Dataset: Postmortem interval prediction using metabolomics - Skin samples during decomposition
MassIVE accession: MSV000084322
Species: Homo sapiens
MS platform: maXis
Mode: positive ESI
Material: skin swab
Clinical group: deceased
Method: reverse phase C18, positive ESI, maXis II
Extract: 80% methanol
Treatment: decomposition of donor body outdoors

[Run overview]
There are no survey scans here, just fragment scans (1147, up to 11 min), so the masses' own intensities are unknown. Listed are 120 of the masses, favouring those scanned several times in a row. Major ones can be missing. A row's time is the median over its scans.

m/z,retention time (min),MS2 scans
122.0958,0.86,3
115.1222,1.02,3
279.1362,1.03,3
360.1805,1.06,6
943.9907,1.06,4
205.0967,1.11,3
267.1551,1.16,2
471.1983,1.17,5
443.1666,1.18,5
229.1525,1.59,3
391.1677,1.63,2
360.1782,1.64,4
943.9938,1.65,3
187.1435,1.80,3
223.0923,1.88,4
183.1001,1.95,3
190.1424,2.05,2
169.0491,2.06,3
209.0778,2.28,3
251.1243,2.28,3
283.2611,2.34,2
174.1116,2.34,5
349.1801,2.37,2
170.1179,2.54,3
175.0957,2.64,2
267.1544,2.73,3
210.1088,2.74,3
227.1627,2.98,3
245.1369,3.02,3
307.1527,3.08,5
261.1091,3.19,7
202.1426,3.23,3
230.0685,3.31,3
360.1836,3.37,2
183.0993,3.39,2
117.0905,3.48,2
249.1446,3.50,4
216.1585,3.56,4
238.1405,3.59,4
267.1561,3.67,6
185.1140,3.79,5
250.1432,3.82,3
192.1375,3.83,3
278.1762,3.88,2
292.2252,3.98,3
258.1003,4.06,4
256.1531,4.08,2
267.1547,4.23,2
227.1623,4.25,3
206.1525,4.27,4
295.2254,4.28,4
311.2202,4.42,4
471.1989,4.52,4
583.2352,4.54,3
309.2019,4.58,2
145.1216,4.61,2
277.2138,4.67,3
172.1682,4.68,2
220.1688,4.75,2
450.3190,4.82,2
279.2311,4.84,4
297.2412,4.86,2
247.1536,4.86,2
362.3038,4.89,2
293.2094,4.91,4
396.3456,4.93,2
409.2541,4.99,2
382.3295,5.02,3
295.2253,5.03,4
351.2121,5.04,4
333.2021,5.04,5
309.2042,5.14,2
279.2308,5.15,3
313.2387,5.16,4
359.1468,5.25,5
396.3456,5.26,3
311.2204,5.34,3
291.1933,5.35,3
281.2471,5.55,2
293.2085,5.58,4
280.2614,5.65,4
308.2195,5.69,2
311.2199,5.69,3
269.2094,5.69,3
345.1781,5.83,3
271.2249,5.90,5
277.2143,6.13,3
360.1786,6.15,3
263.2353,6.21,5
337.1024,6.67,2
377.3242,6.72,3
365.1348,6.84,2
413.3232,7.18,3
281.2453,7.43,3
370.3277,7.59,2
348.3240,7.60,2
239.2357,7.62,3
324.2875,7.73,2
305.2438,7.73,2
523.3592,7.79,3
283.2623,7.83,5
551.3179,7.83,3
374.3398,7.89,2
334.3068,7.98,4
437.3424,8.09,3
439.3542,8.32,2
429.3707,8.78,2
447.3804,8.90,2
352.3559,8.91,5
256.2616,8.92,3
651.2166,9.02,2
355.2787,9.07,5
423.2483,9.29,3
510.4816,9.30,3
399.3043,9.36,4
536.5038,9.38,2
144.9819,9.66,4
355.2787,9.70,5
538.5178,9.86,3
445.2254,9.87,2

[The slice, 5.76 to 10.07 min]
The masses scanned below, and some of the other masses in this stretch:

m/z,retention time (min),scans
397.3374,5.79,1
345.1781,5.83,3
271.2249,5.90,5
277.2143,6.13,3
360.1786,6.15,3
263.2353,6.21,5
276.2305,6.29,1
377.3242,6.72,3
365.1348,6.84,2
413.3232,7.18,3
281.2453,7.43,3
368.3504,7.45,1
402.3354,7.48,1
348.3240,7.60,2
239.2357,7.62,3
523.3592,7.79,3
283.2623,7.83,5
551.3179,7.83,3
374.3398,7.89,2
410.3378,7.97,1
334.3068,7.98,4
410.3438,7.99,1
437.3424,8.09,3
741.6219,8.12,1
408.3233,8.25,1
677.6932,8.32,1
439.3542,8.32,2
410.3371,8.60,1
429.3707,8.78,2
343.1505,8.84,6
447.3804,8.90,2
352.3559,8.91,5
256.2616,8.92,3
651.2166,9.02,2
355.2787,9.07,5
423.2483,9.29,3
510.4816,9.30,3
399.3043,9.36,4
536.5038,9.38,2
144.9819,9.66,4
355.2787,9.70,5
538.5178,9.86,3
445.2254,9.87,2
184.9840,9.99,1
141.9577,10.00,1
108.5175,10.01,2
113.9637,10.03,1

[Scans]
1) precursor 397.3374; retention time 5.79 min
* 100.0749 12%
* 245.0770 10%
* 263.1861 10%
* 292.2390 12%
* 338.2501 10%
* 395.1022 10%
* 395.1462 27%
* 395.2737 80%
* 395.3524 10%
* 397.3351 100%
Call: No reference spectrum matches. No confident formula.

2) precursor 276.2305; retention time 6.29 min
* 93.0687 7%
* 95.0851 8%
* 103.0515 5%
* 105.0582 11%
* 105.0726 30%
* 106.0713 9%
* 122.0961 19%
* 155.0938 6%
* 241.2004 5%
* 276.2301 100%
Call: Ion formula C18H30NO+; adduct and structure open.

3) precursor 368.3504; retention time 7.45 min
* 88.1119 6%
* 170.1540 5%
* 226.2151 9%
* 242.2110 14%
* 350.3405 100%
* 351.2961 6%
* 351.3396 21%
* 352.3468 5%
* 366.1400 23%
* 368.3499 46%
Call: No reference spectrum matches. Candidate ion formulas, none certain: C23H46NO2+ 0.95. The first would be C23H45NO2 as [M+H]+. Under C23H46NO2+: fragments: 350.3405 C23H44NO+, 242.2110 C14H28NO2+, 226.2151 C14H28NO+, 170.1540 C10H20NO+, 88.1119 C5H14N+. Losses from the precursor: H2O to 350.3405.

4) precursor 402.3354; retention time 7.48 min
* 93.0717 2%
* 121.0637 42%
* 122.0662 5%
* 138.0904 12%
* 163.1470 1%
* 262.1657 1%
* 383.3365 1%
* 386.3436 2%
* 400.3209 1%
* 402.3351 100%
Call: C26H44NO2+; most likely C26H43NO2 as [M+H]+. No structure assigned. Likely class: Phenols.
Annotated peaks: 93.0717 C7H9+; 121.0637 C8H9O+; 138.0904 C8H12NO+; 402.3351 precursor

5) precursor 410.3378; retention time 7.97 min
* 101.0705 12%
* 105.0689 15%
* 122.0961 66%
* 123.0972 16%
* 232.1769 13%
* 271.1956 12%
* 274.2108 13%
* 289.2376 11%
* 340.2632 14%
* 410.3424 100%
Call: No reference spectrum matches. Candidate ion formulas, none certain: C23H44N3O3+ 0.43. Low-mass fragments fit 101.0705 C4H9N2O+.

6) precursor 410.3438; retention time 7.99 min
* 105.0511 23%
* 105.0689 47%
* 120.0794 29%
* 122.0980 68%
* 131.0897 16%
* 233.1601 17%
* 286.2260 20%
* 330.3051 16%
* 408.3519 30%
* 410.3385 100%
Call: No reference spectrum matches. No confident formula. Low-mass fragments fit 122.0980 C8H12N+.

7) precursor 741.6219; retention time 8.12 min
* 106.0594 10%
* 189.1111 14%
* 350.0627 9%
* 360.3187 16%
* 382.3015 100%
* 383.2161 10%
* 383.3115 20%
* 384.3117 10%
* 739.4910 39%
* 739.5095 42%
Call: [2M+Na]+ of C24H41NO; a weak lead is C16 0 N-Acyl 2-phenylethylamine, CCCCCCCCCCCCCCCC(=O)NCCc1ccccc1 or something close to it. Another ion of the same compound would help confirm this.

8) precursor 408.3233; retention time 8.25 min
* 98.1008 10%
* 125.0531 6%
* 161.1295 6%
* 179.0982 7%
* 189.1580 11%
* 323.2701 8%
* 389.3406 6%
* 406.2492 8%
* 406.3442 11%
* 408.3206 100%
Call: Ion formula probably C26H43NNaO+. Another ion of the same compound would help confirm this.

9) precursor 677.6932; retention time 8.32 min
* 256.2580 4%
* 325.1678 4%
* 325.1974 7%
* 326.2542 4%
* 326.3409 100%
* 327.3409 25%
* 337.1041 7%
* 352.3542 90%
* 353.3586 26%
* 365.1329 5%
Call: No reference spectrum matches. Candidate ion formulas, none certain: C44H89N2O2+ 0.27.

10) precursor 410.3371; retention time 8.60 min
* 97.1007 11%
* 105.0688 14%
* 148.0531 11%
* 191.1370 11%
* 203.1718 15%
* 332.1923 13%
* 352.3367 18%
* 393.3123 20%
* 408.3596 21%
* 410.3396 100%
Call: Ion formula C26H45NNaO+; adduct and structure open. Another ion of the same compound would help confirm this.

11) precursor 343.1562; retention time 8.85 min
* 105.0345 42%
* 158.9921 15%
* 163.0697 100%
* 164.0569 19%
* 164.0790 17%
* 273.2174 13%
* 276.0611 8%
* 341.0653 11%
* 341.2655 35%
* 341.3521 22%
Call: Ion formula C20H23O5+; adduct and structure open. Some main peaks are unassigned, so the spectrum may be mixed.

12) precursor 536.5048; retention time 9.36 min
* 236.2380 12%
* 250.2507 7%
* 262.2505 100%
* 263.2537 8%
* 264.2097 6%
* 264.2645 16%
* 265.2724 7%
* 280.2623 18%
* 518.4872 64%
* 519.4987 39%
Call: C34H66NO3+; most likely C34H65NO3 as [M+H]+. No structure assigned.
Annotated peaks: 236.2380 C16H30N+; 250.2507 C17H32N+; 262.2505 C18H32N+; 280.2623 C18H34NO+

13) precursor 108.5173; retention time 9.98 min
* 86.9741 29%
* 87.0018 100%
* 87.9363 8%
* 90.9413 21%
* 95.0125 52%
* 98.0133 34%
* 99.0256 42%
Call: Reads as inorganic or metal-containing ion. This scan alone may not settle the call.

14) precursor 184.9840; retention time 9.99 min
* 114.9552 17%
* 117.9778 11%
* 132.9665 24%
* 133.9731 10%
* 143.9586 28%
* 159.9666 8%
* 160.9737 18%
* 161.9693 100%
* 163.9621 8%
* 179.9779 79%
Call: Reads as inorganic or metal-containing ion. This scan alone may not settle the call.

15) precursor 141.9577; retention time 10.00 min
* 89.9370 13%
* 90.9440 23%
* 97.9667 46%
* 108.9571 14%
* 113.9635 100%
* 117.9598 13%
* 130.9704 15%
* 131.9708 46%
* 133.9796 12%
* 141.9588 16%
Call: Reads as inorganic or metal-containing ion.

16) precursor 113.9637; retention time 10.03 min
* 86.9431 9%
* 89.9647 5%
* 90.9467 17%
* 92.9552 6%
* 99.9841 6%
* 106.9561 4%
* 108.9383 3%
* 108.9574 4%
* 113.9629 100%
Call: Likely iron adduct ion: FeC2H4NO+. This scan alone may not settle the call.

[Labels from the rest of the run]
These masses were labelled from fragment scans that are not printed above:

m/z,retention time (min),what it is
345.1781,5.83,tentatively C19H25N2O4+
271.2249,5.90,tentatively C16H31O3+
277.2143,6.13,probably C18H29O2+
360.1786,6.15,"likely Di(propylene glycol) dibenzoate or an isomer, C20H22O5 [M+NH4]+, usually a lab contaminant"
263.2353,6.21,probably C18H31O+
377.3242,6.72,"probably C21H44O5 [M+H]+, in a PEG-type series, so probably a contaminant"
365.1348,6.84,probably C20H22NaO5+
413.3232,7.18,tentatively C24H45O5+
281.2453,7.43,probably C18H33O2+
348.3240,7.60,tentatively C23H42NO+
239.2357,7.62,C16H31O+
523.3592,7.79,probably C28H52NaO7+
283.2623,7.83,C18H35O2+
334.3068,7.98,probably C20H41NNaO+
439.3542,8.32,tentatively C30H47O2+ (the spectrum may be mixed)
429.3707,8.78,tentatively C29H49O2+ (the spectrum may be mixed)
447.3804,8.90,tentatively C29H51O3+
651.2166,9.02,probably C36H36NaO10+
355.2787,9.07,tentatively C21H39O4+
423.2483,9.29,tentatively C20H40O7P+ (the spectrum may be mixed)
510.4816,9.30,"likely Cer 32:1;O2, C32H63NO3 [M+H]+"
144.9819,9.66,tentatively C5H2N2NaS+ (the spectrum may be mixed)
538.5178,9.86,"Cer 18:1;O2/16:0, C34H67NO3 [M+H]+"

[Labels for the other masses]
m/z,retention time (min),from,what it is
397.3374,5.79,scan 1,unknown
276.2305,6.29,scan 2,probably C18H30NO+
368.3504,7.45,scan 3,unknown
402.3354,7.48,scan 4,probably C26H43NO2 [M+H]+
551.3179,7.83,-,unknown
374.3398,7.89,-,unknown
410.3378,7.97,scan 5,unknown
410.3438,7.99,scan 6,unknown
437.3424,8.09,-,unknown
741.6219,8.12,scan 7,"tentatively C16 0 N-Acyl 2-phenylethylamine or an isomer, C24H41NO [2M+Na]+"
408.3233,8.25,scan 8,tentatively C26H43NNaO+
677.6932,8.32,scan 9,unknown
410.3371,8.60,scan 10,probably C26H45NNaO+
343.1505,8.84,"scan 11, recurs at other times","probably C20H23O5+ (the spectrum may be mixed) (perhaps background, or a peak's tail)"
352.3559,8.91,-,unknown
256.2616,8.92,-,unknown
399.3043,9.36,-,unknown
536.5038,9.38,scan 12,probably C34H65NO3 [M+H]+
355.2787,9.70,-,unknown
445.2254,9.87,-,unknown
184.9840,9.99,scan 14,probably an inorganic or metal-containing ion
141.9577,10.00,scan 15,probably an inorganic or metal-containing ion
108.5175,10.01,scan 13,probably an inorganic or metal-containing ion
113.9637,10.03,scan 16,probably an iron adduct ion